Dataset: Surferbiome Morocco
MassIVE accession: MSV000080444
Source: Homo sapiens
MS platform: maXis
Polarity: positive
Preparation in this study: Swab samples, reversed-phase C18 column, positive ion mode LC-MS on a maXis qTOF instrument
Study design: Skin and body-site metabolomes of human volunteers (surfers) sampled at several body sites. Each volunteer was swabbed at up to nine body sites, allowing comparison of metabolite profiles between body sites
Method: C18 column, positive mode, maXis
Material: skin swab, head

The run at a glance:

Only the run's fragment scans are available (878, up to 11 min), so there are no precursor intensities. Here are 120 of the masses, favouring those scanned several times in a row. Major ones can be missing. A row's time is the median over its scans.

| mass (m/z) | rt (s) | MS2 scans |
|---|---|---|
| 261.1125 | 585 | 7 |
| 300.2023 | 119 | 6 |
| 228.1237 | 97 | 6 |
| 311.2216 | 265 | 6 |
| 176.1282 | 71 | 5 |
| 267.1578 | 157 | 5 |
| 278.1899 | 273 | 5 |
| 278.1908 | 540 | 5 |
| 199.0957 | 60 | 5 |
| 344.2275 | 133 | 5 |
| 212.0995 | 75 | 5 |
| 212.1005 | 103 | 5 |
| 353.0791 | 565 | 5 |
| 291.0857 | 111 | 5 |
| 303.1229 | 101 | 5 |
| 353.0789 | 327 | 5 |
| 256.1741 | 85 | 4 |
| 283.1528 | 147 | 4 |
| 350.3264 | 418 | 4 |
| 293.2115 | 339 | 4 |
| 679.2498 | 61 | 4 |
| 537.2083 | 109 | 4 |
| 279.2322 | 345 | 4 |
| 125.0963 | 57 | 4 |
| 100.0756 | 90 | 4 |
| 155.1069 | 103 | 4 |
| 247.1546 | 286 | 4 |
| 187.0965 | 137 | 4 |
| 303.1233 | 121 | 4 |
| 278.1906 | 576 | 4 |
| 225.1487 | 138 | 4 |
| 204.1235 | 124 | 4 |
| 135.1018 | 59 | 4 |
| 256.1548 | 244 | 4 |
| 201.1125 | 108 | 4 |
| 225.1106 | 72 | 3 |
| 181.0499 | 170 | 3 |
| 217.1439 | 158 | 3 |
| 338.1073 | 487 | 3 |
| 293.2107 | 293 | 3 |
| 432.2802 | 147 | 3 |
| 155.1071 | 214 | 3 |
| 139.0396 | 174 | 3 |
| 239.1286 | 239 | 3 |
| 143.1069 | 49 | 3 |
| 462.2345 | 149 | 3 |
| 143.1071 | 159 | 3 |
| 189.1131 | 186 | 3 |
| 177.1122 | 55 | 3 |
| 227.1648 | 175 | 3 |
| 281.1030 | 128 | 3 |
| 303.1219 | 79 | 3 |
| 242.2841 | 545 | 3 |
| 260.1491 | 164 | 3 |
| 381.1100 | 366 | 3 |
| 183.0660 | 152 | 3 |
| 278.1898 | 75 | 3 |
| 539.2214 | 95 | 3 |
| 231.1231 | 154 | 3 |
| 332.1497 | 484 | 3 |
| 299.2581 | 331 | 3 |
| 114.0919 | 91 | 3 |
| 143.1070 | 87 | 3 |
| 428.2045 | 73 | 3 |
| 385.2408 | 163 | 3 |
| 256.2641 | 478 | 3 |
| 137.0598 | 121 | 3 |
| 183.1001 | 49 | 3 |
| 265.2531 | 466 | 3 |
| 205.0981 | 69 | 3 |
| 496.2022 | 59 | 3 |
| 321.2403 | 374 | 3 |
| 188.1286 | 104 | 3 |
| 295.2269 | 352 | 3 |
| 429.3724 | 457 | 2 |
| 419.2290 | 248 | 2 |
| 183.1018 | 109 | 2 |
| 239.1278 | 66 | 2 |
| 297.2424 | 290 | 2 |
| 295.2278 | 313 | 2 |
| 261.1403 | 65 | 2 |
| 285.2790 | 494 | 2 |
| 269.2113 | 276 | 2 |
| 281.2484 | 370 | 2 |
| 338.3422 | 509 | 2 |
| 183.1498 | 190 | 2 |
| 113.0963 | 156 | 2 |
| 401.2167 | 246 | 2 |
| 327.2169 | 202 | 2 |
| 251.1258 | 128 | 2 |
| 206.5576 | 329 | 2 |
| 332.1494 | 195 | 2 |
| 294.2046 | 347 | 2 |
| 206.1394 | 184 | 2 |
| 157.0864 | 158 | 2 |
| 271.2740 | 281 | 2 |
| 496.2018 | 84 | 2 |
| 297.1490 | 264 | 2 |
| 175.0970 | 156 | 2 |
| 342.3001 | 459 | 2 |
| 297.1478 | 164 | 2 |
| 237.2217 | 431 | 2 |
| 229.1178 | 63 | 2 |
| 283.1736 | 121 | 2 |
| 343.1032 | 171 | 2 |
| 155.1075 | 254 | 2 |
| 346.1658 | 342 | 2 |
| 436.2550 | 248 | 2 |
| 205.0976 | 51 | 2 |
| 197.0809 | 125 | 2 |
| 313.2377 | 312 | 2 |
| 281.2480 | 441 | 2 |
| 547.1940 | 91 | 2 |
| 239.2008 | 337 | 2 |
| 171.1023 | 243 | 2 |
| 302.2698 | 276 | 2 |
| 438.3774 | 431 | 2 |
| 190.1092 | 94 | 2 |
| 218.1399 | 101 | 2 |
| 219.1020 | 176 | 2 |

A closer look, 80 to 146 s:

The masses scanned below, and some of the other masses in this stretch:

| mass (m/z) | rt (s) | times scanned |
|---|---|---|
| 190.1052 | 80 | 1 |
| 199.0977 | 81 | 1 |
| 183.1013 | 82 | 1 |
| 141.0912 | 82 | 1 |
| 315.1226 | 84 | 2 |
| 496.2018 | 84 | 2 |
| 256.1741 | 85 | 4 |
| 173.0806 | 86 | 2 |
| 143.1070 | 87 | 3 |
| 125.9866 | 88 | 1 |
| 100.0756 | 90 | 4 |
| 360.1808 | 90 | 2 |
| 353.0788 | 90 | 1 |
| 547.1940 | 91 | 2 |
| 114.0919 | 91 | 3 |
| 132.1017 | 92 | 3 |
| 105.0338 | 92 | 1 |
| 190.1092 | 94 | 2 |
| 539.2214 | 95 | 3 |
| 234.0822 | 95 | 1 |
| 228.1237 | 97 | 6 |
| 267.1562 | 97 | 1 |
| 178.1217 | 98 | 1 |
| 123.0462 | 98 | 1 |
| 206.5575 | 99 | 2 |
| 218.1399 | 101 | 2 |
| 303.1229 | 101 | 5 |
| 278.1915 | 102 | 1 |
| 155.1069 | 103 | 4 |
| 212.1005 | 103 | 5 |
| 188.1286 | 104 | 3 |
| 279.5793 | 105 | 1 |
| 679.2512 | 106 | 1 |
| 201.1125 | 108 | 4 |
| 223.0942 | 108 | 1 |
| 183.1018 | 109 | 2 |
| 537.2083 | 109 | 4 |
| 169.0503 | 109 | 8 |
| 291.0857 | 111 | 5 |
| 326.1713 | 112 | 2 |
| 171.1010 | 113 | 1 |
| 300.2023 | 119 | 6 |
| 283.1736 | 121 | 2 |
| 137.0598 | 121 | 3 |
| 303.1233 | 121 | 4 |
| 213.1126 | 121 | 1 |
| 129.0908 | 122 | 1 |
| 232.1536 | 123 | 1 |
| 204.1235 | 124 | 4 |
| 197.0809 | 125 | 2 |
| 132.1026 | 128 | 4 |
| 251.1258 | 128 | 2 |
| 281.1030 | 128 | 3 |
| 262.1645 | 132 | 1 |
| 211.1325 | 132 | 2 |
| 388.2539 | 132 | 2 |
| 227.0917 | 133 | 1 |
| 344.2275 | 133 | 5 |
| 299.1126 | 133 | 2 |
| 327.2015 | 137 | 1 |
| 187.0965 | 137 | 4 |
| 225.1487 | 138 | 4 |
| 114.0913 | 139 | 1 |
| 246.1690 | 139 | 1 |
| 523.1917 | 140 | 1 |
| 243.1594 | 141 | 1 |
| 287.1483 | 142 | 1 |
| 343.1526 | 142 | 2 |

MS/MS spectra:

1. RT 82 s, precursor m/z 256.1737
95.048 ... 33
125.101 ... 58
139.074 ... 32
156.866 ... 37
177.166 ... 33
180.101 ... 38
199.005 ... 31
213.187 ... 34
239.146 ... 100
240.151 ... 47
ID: Losses from the precursor: NH3 to 239.146. No formula scored well. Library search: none.

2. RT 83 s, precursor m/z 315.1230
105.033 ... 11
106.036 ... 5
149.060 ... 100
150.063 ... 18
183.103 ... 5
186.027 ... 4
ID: [M+H]+ of C18H18O5, probably Diethylene glycol dibenzoate, O=C(OCCOCCOC(=O)c1ccccc1)c1ccccc1. A better scan would help confirm this. Estimated probability 0.76.
Fragment ions: 105.033: C7H5O+ benzoyl; 149.060: C9H9O2+; 183.103: C10H15O3+
Possible structures for C18H18O5 [M+H]+ (probability): Diethylene glycol dibenzoate, O=C(OCCOCCOC(=O)c1ccccc1)c1ccccc1, p=76%; not listed, p=24%

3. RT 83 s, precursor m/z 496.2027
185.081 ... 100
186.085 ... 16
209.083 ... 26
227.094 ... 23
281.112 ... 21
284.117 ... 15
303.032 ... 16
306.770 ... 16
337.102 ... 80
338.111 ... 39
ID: Best ion formula, uncertain: C20H34NO13+. A better scan would help confirm this. Estimated probability 0.78.
Fragment ions: 185.081: C9H13O4+; 209.083: C11H13O4+; 227.094: C11H15O5+; 284.117: C13H18NO6+; 337.102: C9H21O13+; 338.111: C12H20NO10+

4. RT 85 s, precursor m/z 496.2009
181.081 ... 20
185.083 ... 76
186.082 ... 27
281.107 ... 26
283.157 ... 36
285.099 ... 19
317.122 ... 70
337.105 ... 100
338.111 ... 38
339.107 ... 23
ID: Best ion formula, uncertain: C20H34NO13+. A better scan would help confirm this. Estimated probability 0.78.
Fragment ions: 185.083: C9H13O4+; 283.157: C15H23O5+; 285.099: C13H17O7+

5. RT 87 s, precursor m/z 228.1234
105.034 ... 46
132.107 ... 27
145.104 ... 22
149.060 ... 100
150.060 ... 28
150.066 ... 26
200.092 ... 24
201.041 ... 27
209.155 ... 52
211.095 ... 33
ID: Best ion formula, uncertain: C11H18NO4+. A better scan would help confirm this. Some main peaks are unassigned, so the spectrum may be mixed.

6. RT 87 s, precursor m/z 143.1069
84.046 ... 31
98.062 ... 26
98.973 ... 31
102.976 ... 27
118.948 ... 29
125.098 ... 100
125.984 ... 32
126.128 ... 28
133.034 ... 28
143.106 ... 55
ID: Fragments with one fitting formula: 84.046 C4H6NO+. Commonly read as 84.046 (glutamate or glutamine fragment), though other structures fit. No formula scored well. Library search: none.

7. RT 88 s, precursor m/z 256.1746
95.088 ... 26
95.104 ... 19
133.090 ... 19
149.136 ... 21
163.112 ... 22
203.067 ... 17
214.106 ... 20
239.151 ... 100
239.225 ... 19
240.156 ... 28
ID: No formula scored well. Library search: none.

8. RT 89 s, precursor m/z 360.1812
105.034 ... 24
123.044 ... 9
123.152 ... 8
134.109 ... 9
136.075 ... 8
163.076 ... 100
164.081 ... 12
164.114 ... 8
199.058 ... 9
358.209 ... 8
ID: Best ion formula, uncertain: C20H26NO5+. Estimated probability 0.60.
Fragment ions: 105.034: C7H5O+; 123.044: C7H7O2+; 136.075: C8H10NO+; 163.076: C10H11O2+

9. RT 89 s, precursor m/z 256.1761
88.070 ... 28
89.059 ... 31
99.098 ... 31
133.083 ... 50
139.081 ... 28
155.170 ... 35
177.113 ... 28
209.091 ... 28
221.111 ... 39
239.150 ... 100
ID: Losses from the precursor: NH3 to 239.150. No formula scored well. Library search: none.

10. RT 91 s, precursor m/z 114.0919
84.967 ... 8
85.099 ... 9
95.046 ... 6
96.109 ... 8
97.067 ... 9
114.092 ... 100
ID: Composition C6H12NO+; not identified further.

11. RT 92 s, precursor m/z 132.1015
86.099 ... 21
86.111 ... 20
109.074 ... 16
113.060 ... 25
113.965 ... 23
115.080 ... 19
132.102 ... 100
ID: Composition C6H14NO2+; not identified further. A better scan would help confirm this.

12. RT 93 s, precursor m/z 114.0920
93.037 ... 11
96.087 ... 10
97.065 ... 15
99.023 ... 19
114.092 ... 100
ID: Composition C6H12NO+; not identified further.

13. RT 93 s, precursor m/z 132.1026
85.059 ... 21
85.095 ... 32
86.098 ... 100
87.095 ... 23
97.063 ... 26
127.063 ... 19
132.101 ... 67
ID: Losses from the precursor: CH2O2 to 86.098. Fragments with one fitting formula: 86.098 C5H12N+. Commonly read as 86.098 (leucine or isoleucine immonium), though other structures fit. No formula scored well. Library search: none.

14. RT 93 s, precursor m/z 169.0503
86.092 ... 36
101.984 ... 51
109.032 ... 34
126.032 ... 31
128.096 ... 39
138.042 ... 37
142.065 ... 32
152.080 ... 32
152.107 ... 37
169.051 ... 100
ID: Best ion formula, uncertain: C8H9O4+. A better scan would help confirm this. Some main peaks are unassigned, so the spectrum may be mixed.

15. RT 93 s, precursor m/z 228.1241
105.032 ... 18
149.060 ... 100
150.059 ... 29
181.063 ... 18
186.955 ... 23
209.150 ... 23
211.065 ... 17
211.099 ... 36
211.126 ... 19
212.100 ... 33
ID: Best ion formula, uncertain: C11H18NO4+. Some main peaks are unassigned, so the spectrum may be mixed.

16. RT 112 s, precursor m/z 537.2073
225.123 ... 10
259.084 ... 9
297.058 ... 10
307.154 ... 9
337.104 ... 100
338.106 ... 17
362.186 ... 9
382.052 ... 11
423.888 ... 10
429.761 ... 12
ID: Tentative formulas, best first: C20H33N4O13+, score 0.13; C29H33N2O6S+, score 0.10. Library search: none.

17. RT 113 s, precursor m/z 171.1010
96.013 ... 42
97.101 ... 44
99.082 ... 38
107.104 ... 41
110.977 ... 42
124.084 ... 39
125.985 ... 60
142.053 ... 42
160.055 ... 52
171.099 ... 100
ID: Losses from the precursor: C2H2O3 to 97.101. Fragments with one fitting formula: 97.101 C7H13+. No formula scored well. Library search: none.

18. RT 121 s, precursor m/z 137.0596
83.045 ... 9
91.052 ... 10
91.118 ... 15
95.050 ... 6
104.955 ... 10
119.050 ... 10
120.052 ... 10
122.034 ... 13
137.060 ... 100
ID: Best ion formula, uncertain: C8H9O2+.

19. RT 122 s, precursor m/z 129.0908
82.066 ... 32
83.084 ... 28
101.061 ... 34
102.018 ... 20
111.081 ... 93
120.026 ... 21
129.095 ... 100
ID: Losses from the precursor: H2O to 111.081, CH2O2 to 83.084. No formula scored well. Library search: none.

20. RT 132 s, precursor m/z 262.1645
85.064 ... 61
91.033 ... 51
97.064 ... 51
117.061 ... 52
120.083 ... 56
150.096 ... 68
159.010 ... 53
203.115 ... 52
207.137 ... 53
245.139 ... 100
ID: Best ion formula, uncertain: C12H24NO5+. A better scan would help confirm this. Some main peaks are unassigned, so the spectrum may be mixed.

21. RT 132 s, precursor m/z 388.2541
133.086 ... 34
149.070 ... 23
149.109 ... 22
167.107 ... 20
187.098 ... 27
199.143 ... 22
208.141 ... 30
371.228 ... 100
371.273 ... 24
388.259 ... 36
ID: Best ion formula, uncertain: C16H38NO9+. A better scan would help confirm this.

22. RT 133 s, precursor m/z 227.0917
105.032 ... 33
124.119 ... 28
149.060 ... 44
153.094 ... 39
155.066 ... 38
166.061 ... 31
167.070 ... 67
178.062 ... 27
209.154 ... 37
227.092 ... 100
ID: Composition C11H15O5+; not identified further. A better scan would help confirm this.

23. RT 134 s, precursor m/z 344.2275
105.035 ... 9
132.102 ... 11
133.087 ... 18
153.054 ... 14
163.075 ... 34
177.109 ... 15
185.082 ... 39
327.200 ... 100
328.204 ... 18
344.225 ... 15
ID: Composition C14H34NO8+; not identified further. A better scan would help confirm this.

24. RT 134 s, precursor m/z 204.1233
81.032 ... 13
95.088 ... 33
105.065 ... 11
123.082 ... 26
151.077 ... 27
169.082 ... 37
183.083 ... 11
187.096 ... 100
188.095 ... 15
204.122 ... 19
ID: Best ion formula, uncertain: C9H18NO4+. Estimated probability 0.84.
Fragment ions: 123.082: C8H11O+; 151.077: C9H11O2+ (loss of 2 H2O + NH3); 187.096: C9H15O4+ (loss of NH3); 188.095: C8H14NO4+ (loss of CH4)

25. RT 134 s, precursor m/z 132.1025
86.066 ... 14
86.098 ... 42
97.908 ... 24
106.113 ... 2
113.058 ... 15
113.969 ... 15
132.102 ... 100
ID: C6H14NO2+; most likely C6H13NO2 as [M+H]+. No structure assigned.

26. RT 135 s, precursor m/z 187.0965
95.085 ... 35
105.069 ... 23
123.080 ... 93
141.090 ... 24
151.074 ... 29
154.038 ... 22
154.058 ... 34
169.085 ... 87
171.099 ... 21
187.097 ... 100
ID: Losses from the precursor: H2O to 169.085, CH2O2 to 141.090, CH2O2 + H2O to 123.080. No formula scored well. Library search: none.

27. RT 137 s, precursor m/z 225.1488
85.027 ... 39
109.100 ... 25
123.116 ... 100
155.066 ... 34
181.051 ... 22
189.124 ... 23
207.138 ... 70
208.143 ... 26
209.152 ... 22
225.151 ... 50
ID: Composition C13H21O3+; not identified further. A better scan would help confirm this.

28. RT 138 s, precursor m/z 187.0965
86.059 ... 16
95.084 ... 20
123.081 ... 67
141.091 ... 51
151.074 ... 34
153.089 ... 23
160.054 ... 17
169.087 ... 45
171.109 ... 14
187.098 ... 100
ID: Best ion formula, uncertain: C9H15O4+.

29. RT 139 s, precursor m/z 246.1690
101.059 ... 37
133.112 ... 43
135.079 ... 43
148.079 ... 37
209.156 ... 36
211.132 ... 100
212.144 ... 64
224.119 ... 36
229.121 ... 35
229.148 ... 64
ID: Best ion formula, uncertain: C12H24NO4+. A better scan would help confirm this. Some main peaks are unassigned, so the spectrum may be mixed.

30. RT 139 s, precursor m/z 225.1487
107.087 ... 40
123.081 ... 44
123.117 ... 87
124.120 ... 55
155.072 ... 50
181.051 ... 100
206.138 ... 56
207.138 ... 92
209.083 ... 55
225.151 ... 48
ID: Composition C13H21O3+; not identified further. A better scan would help confirm this. Some main peaks are unassigned, so the spectrum may be mixed.

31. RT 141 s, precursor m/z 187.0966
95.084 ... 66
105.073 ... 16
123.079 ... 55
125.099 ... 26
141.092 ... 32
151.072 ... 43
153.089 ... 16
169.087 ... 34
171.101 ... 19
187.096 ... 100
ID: Composition C9H15O4+; not identified further. A better scan would help confirm this.

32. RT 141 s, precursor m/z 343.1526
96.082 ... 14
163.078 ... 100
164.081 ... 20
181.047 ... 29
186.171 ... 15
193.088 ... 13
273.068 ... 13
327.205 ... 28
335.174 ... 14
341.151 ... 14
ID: Best ion formula, uncertain: C20H23O5+. A better scan would help confirm this. Some main peaks are unassigned, so the spectrum may be mixed.

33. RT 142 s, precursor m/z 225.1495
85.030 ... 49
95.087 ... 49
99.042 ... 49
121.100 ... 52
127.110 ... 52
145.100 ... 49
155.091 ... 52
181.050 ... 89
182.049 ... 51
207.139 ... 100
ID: Best ion formula, uncertain: C13H21O3+. Some main peaks are unassigned, so the spectrum may be mixed.

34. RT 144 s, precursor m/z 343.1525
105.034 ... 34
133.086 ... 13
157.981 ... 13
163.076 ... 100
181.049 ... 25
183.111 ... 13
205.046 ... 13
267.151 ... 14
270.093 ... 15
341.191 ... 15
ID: Composition C20H23O5+; not identified further. A better scan would help confirm this.

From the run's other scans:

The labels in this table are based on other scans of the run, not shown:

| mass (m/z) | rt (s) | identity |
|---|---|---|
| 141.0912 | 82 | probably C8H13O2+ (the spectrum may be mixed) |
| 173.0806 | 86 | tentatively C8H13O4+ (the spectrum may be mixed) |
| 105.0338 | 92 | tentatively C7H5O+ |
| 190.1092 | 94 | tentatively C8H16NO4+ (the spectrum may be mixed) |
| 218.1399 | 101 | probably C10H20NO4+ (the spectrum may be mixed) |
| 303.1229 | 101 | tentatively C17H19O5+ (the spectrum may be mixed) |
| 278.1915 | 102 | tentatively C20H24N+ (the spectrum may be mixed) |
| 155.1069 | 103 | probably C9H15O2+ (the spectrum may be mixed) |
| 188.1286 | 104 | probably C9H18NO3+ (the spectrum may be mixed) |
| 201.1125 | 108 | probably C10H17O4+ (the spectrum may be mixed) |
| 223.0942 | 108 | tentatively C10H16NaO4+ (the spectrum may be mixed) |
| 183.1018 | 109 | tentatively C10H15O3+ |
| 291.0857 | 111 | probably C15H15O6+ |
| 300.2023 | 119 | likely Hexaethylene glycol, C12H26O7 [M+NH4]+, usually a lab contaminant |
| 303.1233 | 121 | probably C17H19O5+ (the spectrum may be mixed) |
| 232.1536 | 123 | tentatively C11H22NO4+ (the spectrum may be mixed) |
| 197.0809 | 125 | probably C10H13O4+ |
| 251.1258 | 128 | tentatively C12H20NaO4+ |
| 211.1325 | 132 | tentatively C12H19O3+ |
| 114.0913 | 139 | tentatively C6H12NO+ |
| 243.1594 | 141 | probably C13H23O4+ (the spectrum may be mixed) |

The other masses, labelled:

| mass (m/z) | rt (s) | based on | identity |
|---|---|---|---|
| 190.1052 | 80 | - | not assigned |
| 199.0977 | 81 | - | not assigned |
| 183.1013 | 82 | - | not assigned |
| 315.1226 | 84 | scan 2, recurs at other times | likely Diethylene glycol dibenzoate, C18H18O5 [M+H]+, usually a lab contaminant (perhaps background, or a peak's tail) |
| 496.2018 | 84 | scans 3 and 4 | tentatively C20H34NO13+ |
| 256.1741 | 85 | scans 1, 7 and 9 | not assigned |
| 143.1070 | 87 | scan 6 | not assigned |
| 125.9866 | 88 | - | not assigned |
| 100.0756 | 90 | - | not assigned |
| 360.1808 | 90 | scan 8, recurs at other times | tentatively C20H26NO5+ (perhaps background, or a peak's tail) |
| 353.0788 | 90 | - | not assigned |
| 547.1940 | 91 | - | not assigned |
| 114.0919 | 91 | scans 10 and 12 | probably C6H12NO+ |
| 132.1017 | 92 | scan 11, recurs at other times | probably C6H14NO2+ (perhaps background, or a peak's tail) |
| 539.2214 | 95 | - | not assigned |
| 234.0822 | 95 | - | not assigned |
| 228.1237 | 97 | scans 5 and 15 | tentatively C11H18NO4+ (the spectrum may be mixed) |
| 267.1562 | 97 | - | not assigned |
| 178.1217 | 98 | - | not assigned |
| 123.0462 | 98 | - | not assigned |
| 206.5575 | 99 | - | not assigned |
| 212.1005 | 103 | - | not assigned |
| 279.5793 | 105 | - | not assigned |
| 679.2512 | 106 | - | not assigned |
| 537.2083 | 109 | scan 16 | not assigned |
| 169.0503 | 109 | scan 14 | tentatively C8H9O4+ (the spectrum may be mixed) |
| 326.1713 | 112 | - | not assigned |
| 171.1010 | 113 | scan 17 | not assigned |
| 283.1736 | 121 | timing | probably [M+H]+ of the molecule that gives 300.2023 (likely Hexaethylene glycol), usually a lab contaminant |
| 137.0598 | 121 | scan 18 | tentatively C8H9O2+ |
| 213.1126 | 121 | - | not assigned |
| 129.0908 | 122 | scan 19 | not assigned |
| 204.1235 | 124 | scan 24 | tentatively C9H18NO4+ |
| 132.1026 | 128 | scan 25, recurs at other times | probably C6H13NO2 [M+H]+ (perhaps background, or a peak's tail) |
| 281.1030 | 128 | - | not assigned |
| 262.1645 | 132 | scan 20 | tentatively C12H24NO5+ (the spectrum may be mixed) |
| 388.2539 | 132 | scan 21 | tentatively C16H38NO9+ |
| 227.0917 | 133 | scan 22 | probably C11H15O5+ |
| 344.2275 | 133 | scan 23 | probably C14H34NO8+ |
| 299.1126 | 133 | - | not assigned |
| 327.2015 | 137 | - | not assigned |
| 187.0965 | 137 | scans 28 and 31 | tentatively C9H15O4+ |
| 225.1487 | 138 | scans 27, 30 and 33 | probably C13H21O3+ |
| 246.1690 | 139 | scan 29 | tentatively C12H24NO4+ (the spectrum may be mixed) |
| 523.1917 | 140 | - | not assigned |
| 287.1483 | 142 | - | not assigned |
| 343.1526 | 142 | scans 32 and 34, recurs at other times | tentatively C20H23O5+ (the spectrum may be mixed) (perhaps background, or a peak's tail) |

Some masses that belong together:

- At 119 s, 2 masses probably come from one molecule, likely Hexaethylene glycol (C12H26O7), usually a lab contaminant: 300.2023 [M+NH4]+ and 283.1736 [M+H]+.